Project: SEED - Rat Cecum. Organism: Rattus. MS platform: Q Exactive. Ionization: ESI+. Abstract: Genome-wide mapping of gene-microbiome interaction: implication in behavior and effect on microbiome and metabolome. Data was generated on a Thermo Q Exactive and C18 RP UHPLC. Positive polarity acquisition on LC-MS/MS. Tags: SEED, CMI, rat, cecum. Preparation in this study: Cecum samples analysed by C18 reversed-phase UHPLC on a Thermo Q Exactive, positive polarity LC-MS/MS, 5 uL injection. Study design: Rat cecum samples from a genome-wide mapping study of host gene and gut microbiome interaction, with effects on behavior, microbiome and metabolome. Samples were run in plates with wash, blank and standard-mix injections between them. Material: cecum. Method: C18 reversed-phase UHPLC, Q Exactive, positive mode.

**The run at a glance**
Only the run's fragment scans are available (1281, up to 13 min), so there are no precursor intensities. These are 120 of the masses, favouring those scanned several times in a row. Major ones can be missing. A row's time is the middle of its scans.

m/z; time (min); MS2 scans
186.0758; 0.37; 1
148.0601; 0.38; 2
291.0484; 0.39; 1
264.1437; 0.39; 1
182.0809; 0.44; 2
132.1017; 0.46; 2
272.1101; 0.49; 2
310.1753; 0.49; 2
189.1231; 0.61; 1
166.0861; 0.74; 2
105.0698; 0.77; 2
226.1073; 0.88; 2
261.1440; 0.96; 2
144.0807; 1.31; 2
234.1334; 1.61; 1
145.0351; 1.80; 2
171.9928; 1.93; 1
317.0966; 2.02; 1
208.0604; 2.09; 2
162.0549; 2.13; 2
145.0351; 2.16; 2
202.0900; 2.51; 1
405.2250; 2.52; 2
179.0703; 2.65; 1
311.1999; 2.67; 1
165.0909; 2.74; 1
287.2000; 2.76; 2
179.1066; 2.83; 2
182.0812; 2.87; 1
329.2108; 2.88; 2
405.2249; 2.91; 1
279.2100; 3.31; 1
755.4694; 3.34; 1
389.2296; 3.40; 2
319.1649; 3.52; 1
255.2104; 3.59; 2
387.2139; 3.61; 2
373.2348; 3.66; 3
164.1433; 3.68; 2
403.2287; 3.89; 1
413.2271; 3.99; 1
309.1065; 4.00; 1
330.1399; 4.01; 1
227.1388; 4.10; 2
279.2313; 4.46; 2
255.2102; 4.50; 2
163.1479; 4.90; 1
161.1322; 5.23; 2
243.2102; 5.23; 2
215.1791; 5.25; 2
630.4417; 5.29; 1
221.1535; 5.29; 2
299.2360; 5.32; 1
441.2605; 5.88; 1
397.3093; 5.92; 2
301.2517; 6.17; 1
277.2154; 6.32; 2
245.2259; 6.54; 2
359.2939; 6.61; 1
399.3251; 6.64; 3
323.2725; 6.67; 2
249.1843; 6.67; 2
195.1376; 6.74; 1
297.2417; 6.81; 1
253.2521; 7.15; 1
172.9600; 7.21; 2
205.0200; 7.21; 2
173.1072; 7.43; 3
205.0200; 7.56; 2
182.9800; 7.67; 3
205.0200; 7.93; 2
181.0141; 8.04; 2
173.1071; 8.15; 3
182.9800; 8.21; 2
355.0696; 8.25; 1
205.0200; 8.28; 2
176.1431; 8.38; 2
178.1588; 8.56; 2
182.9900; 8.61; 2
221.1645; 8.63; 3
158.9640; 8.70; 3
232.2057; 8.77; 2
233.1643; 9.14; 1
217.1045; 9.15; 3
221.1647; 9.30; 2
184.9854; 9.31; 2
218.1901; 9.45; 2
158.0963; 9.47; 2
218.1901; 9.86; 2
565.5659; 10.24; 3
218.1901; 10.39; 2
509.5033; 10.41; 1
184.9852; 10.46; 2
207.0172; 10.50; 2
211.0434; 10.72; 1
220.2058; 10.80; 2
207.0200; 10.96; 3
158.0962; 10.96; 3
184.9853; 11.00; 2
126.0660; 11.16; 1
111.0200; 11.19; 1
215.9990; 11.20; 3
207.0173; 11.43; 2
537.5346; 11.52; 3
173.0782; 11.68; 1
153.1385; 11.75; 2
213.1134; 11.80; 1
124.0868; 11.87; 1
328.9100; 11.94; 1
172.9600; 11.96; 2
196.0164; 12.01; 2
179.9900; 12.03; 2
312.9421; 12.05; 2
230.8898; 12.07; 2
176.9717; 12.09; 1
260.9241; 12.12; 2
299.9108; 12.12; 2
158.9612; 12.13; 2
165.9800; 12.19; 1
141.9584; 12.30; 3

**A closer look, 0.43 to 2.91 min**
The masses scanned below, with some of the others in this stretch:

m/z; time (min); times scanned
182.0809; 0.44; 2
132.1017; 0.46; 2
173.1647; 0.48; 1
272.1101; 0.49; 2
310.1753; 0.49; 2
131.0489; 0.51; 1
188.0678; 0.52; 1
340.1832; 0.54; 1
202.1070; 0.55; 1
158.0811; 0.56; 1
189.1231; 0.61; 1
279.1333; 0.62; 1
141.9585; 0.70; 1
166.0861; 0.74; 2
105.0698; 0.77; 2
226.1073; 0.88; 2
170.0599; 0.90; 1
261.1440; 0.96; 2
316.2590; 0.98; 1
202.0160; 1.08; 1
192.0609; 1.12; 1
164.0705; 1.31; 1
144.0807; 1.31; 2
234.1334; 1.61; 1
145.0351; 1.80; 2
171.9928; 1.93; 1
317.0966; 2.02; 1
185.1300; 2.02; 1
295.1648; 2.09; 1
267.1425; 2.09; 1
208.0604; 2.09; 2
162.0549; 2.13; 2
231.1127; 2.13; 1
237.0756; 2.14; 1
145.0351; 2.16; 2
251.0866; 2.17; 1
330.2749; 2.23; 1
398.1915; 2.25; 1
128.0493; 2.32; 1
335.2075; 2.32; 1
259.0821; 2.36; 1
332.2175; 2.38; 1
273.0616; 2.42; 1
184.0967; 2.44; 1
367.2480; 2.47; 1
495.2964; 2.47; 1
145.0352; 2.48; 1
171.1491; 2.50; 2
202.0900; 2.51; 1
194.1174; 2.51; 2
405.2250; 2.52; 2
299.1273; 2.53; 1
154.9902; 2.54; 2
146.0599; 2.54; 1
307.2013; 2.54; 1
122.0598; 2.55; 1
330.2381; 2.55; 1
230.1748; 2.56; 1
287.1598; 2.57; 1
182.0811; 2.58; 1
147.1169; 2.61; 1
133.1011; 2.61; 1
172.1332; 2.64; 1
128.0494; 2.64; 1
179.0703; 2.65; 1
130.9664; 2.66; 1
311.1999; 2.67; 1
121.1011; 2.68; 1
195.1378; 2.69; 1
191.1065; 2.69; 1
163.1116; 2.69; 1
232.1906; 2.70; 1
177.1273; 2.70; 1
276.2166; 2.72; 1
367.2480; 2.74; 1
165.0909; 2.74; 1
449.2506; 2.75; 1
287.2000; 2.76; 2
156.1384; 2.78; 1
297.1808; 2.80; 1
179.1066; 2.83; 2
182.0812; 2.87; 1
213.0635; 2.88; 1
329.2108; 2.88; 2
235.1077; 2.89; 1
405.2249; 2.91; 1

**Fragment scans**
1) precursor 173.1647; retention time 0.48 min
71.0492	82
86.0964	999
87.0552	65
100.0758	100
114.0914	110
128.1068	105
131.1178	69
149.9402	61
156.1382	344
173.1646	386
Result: C9H21N2O+; most likely C9H20N2O as [M+H]+. No structure assigned. (p = 0.96). Likely class: Carboximidic acids and derivatives.
Peaks: m/z 71.0492 C4H7O+ | m/z 86.0964 C5H12N+ (loss of C4H9NO) | m/z 87.0552 C3H7N2O+ (loss of C6H14) | m/z 100.0758 C5H10NO+ (loss of C4H11N) | m/z 114.0914 C6H12NO+ (loss of C3H9N) | m/z 128.1068 C7H14NO+ (loss of C2H7N) | m/z 131.1178 C6H15N2O+ (loss of C3H6) | m/z 156.1382 C9H18NO+ (loss of NH3) | m/z 173.1646 precursor

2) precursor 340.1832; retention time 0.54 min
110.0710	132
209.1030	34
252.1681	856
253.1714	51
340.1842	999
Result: Composition C14H27N3NaO5+; not identified further. Another ion of the same compound would help confirm this. (p = 0.96).
Peaks: m/z 110.0710 C5H8N3+ | m/z 252.1681 C11H23N3NaO2+ (loss of C3H4O3) | m/z 340.1842 precursor

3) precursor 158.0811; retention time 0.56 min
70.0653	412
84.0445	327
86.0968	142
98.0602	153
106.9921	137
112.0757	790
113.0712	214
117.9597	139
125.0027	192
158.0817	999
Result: Composition C7H12NO3+; not identified further. (p = 1.00).
Structure candidates, most likely first: 2-(ethylamino)pentanedioic acid, CCNC(CCC(=O)O)C(=O)O as [M+H-H2O]+ (10%) | 1-ethyl-5-oxopyrrolidine-2-carboxylic acid, CCN1C(=O)CCC1C(=O)O as [M+H]+ (6%) | something else (84%)
Peaks: m/z 70.0653 C4H8N+ (loss of C3H4O3) | m/z 84.0445 C4H6NO+ (loss of C3H6O2) | m/z 86.0968 C5H12N+ (loss of C2O3) | m/z 98.0602 C5H8NO+ (loss of C2H4O2) | m/z 112.0757 C6H10NO+ (loss of CH2O2) | m/z 158.0817 precursor

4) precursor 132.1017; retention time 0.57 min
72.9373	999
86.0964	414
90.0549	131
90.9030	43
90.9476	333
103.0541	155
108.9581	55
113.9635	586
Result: C6H14NO2+; most likely C6H13NO2 as [M+H]+. No structure assigned. Much of the strong signal is not assigned to this ion.

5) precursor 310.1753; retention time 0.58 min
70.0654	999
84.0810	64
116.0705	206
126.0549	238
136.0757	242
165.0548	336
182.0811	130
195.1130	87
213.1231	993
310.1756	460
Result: [M+H]+ of C15H23N3O4; probably Pro-Pro-Pro, O=C(O)C1CCCN1C(=O)C1CCCN1C(=O)C1CCCN1 or a near isomer. (p = 0.74). Likely class: Polypeptides.
Peaks: m/z 70.0654 C4H8N+ | m/z 84.0810 C5H10N+ | m/z 116.0705 C5H10NO2+ | m/z 126.0549 C6H8NO2+ | m/z 136.0757 C8H10NO+ | m/z 165.0548 C9H9O3+ | m/z 182.0811 C9H12NO3+ | m/z 195.1130 C10H15N2O2+ | m/z 213.1231 C10H17N2O3+ (loss of C5H7NO) | m/z 310.1756 precursor

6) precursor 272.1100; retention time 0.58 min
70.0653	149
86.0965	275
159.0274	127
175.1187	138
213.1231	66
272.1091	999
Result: Tentative composition C10H19NNaO6+. Another ion of the same compound would help confirm this. (p = 0.81).
Peaks: m/z 70.0653 C4H8N+ | m/z 86.0965 C5H12N+ | m/z 272.1091 precursor

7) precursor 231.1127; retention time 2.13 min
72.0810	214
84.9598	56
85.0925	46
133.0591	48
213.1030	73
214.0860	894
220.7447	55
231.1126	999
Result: C13H15N2O2+; most likely C13H14N2O2 as [M+H]+. No structure assigned. (p = 0.94).
Peaks: m/z 72.0810 C4H10N+ | m/z 214.0860 C13H12NO2+ (loss of NH3) | m/z 231.1126 precursor

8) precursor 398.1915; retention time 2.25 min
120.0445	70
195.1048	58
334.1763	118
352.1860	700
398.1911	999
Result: Tentative composition C18H28N3O7+. (p = 0.65).
Peaks: m/z 120.0445 C7H6NO+ | m/z 334.1763 C17H24N3O4+ (loss of CH2O2 + H2O) | m/z 352.1860 C17H26N3O5+ (loss of CH2O2) | m/z 398.1911 precursor

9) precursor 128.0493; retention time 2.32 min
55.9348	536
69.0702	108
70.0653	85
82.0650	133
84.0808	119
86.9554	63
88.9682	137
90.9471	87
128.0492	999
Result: Composition C9H6N+; not identified further. Another ion of the same compound would help confirm this.

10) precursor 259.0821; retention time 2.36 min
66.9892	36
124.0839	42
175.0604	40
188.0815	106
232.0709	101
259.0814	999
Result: C12H11N4O3+; most likely C12H10N4O3 as [M+H]+. No structure assigned. (p = 0.72).
Structure candidates for C12H10N4O3 [M+H]+, most likely first: Cc1cc2[nH]c3nc(=O)[nH]c(=O)c-3nc2c(O)c1C (in silico) (11%) | Cn1c2nc3ccccc3[n+](=O)c-2c([O-])n(C)c1=O (5%) | 8-methoxy-7-methyl-1H-benzo[g]pteridine-2,4-dione, COc1cc2nc3[nH]c(=O)[nH]c(=O)c3nc2cc1C (3%) | something else (81%)
Peaks: m/z 175.0604 C8H7N4O+ (loss of C4H4O2) | m/z 188.0815 C10H10N3O+ (loss of C2HNO2) | m/z 232.0709 C11H10N3O3+ (loss of HCN) | m/z 259.0814 precursor

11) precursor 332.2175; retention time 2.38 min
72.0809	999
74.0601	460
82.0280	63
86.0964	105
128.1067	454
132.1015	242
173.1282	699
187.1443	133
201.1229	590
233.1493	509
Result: C15H30N3O5+; most likely C15H29N3O5 as [M+H]+. No structure assigned. (p = 1.00). Likely class: Polypeptides.
Structure candidates for C15H29N3O5 [M+H]+, most likely first: Val-Thr-Leu, CC(C)CC(NC(=O)C(NC(=O)C(N)C(C)C)C(C)O)C(=O)O (16%) | Val-Thr-Ile, CCC(C)C(NC(=O)C(NC(=O)C(N)C(C)C)C(C)O)C(=O)O (6%) | something else (78%)
Peaks: m/z 72.0809 C4H10N+ | m/z 74.0601 C3H8NO+ | m/z 82.0280 C4H4NO+ | m/z 86.0964 C5H12N+ | m/z 128.1067 C7H14NO+ | m/z 132.1015 C6H14NO2+ | m/z 173.1282 C8H17N2O2+ | m/z 187.1443 C9H19N2O2+ | m/z 201.1229 C9H17N2O3+ | m/z 233.1493 C10H21N2O4+ (loss of C5H9NO)

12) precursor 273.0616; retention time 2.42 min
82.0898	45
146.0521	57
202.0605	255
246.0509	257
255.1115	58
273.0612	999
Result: Tentative composition C12H9N4O4+. (p = 0.53).
Structure candidates for C12H8N4O4 [M+H]+, most likely first: 7-methyl-2,4-dioxo-1H-benzo[g]pteridine-8-carboxylic acid, Cc1cc2nc3c(=O)[nH]c(=O)[nH]c3nc2cc1C(=O)O (12%) | 8-methyl-2,4-dioxo-1H-benzo[g]pteridine-7-carboxylic acid, Cc1cc2nc3[nH]c(=O)[nH]c(=O)c3nc2cc1C(=O)O (4%) | 10-methyl-2,4-dioxobenzo[g]pteridine-7-carboxylic acid, Cn1c2nc(=O)[nH]c(=O)c-2nc2cc(C(=O)O)ccc21 (4%) | something else (80%)
Peaks: m/z 202.0605 C10H8N3O2+ (loss of C2HNO2) | m/z 246.0509 C11H8N3O4+ (loss of HCN) | m/z 273.0612 precursor

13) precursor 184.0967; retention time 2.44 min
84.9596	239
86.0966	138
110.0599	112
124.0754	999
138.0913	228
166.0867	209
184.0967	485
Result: C9H14NO3+; most likely C9H13NO3 as [M+H]+. No structure assigned. (p = 0.89).
Structure candidates for C9H13NO3 [M+H]+, most likely first: CC1(C)OC(=O)C2C(=O)NCCC21 (7%) | O=C(O)CC12CCCN1C(=O)CC2 (in silico) (4%) | something else (89%)
Peaks: m/z 86.0966 C5H12N+ (loss of C4H2O3) | m/z 110.0599 C6H8NO+ (loss of C3H6O2) | m/z 124.0754 C7H10NO+ (loss of C2H4O2) | m/z 138.0913 C8H12NO+ (loss of CH2O2) | m/z 166.0867 C9H12NO2+ (loss of H2O) | m/z 184.0967 precursor

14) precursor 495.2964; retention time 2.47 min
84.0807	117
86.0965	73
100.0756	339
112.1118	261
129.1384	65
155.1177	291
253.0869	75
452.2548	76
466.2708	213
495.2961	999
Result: C28H39N4O4+; most likely C28H38N4O4 as [M+H]+. No structure assigned. (p = 0.89).
Structure candidates for C28H38N4O4 [M+H]+, most likely first: O=C1CC2NCCCNCCCCN(CCCN1)C(=O)CCc1ccc(O)c(c1)Oc1ccc2cc1 (in silico) (13%) | O=C1CC(c2ccc(O)cc2)NCCCNCCCCN(C(=O)C=Cc2ccc(O)cc2)CCCN1 (3%) | something else (84%)
Peaks: m/z 84.0807 C5H10N+ | m/z 86.0965 C5H12N+ | m/z 100.0756 C5H10NO+ | m/z 112.1118 C7H14N+ | m/z 129.1384 C7H17N2+ | m/z 155.1177 C8H15N2O+ | m/z 452.2548 C26H34N3O4+ (loss of C2H5N) | m/z 466.2708 C27H36N3O4+ (loss of CH3N) | m/z 495.2961 precursor

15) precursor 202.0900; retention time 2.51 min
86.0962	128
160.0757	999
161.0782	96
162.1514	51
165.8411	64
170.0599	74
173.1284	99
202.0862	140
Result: Low-mass fragments fit 86.0962 C5H12N+.

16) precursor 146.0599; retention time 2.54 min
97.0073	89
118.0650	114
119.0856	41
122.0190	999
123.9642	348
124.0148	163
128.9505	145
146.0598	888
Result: Composition C9H8NO+; not identified further. A better scan would help confirm this. Much of the strong signal is not assigned to this ion.

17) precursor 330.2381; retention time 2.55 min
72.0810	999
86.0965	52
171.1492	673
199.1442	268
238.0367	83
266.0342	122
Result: C16H32N3O4+; most likely C16H31N3O4 as [M+H]+. No structure assigned. (p = 0.98).
Structure candidates for C16H31N3O4 [M+H]+, most likely first: Val-Val-Leu, CC(C)CC(NC(=O)C(NC(=O)C(N)C(C)C)C(C)C)C(=O)O (29%) | Val-Val-Ile, CCC(C)C(NC(=O)C(NC(=O)C(N)C(C)C)C(C)C)C(=O)O (18%) | something else (53%)
Peaks: m/z 72.0810 C4H10N+ | m/z 86.0965 C5H12N+ | m/z 171.1492 C9H19N2O+ | m/z 199.1442 C10H19N2O2+

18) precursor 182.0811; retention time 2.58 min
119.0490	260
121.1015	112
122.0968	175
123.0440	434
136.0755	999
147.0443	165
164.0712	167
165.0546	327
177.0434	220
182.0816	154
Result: [M+H]+ of C9H11NO3; probably Tyrosine, NC(Cc1ccc(O)cc1)C(=O)O or a near isomer. (p = 0.83). Likely class: Carboxylic acids and derivatives.
Structure candidates for C9H11NO3 [M+H]+, most likely first: Tyrosine, NC(Cc1ccc(O)cc1)C(=O)O (44%) | something else (56%)
Peaks: m/z 119.0490 C8H7O+ (loss of CH5NO2) | m/z 123.0440 C7H7O2+ (loss of C2H5NO) | m/z 136.0755 C8H10NO+ (loss of CH2O2) | m/z 147.0443 C9H7O2+ (loss of H2O + NH3) | m/z 164.0712 C9H10NO2+ (loss of H2O) | m/z 165.0546 C9H9O3+ (loss of NH3) | m/z 182.0816 precursor

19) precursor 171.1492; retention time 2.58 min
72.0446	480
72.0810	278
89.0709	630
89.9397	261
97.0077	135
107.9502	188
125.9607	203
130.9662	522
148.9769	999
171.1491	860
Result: Tentative composition C9H19N2O+.

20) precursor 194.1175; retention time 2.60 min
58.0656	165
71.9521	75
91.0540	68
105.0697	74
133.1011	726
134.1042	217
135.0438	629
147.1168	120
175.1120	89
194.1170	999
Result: C11H16NO2+; most likely C11H15NO2 as [M+H]+. No structure assigned. (p = 0.80).
Peaks: m/z 58.0656 C3H8N+ | m/z 91.0540 C7H7+ | m/z 105.0697 C8H9+ (loss of C3H7NO2) | m/z 133.1011 C10H13+ (loss of CH3NO2) | m/z 135.0438 C8H7O2+ (loss of C3H9N) | m/z 194.1170 precursor

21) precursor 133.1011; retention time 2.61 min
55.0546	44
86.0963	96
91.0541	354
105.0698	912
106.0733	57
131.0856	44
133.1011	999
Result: Precursor loses C2H4 to 105.0698, C3H6 to 91.0541. Low-mass fragments fit 105.0698 C8H9+, 91.0541 C7H7+. Often a marker: 91.0541 (benzyl or tropylium); isomers are possible.

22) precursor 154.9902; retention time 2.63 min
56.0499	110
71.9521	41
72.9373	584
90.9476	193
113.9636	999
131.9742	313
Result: Likely inorganic or metal-containing ion. (p = 0.80)

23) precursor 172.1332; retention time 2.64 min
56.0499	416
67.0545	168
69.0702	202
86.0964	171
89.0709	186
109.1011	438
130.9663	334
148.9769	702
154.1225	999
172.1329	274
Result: Likely gabapentin, NCC1(CC(=O)O)CCCCC1 (C9H17NO2, [M+H]+). (p = 0.70).
Structure candidates for C9H17NO2 [M+H]+, most likely first: gabapentin, NCC1(CC(=O)O)CCCCC1 (70%) | something else (30%)
Peaks: m/z 56.0499 C3H6N+ | m/z 67.0545 C5H7+ | m/z 69.0702 C5H9+ | m/z 86.0964 C5H12N+ (loss of C4H6O2) | m/z 109.1011 C8H13+ (loss of CH5NO2) | m/z 154.1225 C9H16NO+ (loss of H2O) | m/z 172.1329 precursor

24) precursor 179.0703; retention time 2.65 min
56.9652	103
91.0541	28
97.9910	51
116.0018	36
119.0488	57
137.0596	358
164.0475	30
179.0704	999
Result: C10H11O3+; most likely C10H10O3 as [M+H]+. No structure assigned. (p = 0.84).
Peaks: m/z 91.0541 C7H7+ (loss of C3H4O3) | m/z 119.0488 C8H7O+ (loss of C2H4O2) | m/z 137.0596 C8H9O2+ (loss of C2H2O) | m/z 179.0704 precursor

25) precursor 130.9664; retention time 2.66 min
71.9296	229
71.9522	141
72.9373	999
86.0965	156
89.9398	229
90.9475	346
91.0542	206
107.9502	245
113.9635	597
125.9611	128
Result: Likely inorganic or metal-containing ion. (p = 0.80)

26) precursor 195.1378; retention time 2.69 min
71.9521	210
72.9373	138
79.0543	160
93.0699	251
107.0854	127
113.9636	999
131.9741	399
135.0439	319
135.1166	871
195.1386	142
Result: Composition C12H19O2+; not identified further. A better scan would help confirm this.

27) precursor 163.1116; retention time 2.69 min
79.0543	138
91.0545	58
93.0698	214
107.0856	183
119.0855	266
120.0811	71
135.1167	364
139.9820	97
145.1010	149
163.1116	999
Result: Precursor loses H2O to 145.1010, CO to 135.1167. Candidate ion formulas, none certain: C11H15O+, score 0.96. If C11H15O+: assigned product ions: 145.1010 C11H13+, 135.1167 C10H15+, 119.0855 C9H11+, 107.0856 C8H11+, 93.0698 C7H9+, 91.0545 C7H7+, 79.0543 C6H7+.

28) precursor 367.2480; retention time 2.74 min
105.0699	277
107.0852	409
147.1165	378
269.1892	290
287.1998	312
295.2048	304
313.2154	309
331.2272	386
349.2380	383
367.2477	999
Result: Precursor loses H2O to 349.2380, 2 H2O to 331.2272, 3 H2O to 313.2154. Low-mass fragments fit 147.1165 C11H15+, 107.0852 C8H11+, 105.0699 C8H9+.

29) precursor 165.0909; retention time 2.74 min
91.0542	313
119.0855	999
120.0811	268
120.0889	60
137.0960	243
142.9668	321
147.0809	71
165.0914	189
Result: Precursor loses CO to 137.0960, CH2O2 to 119.0855. Low-mass fragments fit 137.0960 C9H13O+, 120.0811 C8H10N+, 119.0855 C9H11+, 91.0542 C7H7+. Often a marker: 120.0811 (phenylalanine immonium), 91.0542 (benzyl or tropylium); isomers are possible.

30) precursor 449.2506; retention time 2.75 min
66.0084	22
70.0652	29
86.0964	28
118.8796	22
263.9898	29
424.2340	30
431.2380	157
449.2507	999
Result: Low-mass fragments fit 86.0964 C5H12N+, 70.0652 C4H8N+. Often a marker: 86.0964 (leucine or isoleucine immonium), 70.0652 (proline immonium); isomers are possible.

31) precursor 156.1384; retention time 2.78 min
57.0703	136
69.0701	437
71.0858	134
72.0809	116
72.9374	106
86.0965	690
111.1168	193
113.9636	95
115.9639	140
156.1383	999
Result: A weak lead: FA 9:1 amide, C9H17NO, [M+H]+. (p = 0.56).
Peaks: m/z 57.0703 C4H9+ (loss of C5H9NO) | m/z 69.0701 C5H9+ (loss of C4H9NO) | m/z 71.0858 C5H11+ (loss of C4H7NO) | m/z 72.0809 C4H10N+ (loss of C5H8O) | m/z 86.0965 C5H12N+ (loss of C4H6O) | m/z 111.1168 C8H15+ (loss of CH3NO) | m/z 156.1383 precursor

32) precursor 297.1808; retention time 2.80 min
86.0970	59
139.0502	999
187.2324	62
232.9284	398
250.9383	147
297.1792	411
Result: C15H25N2O4+; most likely C15H24N2O4 as [M+H]+. No structure assigned. A better scan would help confirm this. (p = 0.78).
Structure candidates for C15H24N2O4 [M+H]+, most likely first: CCOC(=O)c1cnn(C)c1COC1CCCC(OC)C1 (10%) | something else (90%)
Peaks: m/z 86.0970 C5H12N+ | m/z 139.0502 C6H7N2O2+ | m/z 297.1792 precursor

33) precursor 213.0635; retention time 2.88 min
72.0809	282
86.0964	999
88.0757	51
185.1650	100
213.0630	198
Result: Tentative composition C10H10N2NaO2+. Another ion of the same compound would help confirm this. Much of the strong signal is not assigned to this ion.

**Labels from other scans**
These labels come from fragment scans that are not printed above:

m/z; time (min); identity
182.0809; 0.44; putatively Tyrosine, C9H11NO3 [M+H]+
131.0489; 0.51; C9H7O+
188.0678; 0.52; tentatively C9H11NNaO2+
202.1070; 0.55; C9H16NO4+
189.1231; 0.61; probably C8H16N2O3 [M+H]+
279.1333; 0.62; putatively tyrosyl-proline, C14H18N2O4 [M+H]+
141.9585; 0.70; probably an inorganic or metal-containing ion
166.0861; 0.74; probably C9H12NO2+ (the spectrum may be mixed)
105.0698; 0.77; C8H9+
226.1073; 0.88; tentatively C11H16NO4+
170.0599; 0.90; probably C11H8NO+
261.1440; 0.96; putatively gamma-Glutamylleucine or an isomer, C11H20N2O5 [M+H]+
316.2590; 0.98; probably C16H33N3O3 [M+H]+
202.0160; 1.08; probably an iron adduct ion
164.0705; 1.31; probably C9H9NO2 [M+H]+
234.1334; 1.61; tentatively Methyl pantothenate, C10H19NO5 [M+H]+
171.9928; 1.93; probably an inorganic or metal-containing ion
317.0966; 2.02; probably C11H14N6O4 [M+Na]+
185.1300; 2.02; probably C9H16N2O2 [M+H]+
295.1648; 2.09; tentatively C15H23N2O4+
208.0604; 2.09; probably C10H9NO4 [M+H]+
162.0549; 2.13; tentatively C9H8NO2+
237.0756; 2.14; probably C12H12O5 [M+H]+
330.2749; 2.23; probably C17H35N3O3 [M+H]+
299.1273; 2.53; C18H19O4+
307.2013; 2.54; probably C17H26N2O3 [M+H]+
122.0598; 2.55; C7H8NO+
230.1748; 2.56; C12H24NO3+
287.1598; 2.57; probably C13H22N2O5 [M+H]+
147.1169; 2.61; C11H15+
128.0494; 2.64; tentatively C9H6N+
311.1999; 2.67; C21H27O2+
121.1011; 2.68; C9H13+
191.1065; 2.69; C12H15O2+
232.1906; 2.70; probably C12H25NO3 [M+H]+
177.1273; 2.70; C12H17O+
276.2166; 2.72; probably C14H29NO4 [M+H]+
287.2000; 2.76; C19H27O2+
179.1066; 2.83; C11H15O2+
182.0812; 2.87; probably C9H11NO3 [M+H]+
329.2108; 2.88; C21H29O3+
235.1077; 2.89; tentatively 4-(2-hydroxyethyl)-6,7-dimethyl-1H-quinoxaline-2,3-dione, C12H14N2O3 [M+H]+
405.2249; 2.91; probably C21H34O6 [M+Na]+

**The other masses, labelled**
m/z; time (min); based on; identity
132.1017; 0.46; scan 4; probably C6H13NO2 [M+H]+ (the spectrum may be mixed)
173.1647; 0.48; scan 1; probably C9H20N2O [M+H]+
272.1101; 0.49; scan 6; tentatively C10H19NNaO6+
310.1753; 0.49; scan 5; likely Pro-Pro-Pro or an isomer, C15H23N3O4 [M+H]+
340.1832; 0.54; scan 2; probably C14H27N3NaO5+
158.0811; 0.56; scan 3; C7H12NO3+
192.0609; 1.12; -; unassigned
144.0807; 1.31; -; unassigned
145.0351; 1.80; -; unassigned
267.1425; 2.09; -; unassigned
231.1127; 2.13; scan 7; probably C13H14N2O2 [M+H]+
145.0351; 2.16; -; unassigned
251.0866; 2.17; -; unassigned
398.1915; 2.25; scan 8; tentatively C18H28N3O7+
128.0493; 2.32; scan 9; probably C9H6N+
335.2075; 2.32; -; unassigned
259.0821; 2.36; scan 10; probably C12H10N4O3 [M+H]+
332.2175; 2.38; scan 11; probably C15H29N3O5 [M+H]+
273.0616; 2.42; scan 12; tentatively C12H9N4O4+
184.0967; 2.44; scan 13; probably C9H13NO3 [M+H]+
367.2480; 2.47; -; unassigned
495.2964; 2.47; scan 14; probably C28H38N4O4 [M+H]+
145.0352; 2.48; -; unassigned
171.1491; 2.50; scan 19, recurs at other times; tentatively C9H19N2O+ (perhaps background, or a peak's tail)
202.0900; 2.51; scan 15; unassigned
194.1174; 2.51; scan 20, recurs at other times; probably C11H15NO2 [M+H]+ (perhaps background, or a peak's tail)
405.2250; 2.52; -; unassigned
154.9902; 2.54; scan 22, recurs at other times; probably an inorganic or metal-containing ion (perhaps background, or a peak's tail)
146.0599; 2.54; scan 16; probably C9H8NO+ (the spectrum may be mixed)
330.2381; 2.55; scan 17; probably C16H31N3O4 [M+H]+
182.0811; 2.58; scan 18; likely Tyrosine or an isomer, C9H11NO3 [M+H]+
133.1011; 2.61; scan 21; unassigned
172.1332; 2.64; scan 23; likely gabapentin, C9H17NO2 [M+H]+
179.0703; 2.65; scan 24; probably C10H10O3 [M+H]+
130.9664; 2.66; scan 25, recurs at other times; probably an inorganic or metal-containing ion (perhaps background, or a peak's tail)
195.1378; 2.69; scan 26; probably C12H19O2+
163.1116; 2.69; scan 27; unassigned
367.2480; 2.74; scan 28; unassigned
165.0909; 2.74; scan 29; unassigned
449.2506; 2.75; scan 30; unassigned
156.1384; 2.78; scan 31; tentatively FA 9:1 amide, C9H17NO [M+H]+
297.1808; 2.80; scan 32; probably C15H24N2O4 [M+H]+
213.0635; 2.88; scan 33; tentatively C10H10N2NaO2+ (the spectrum may be mixed)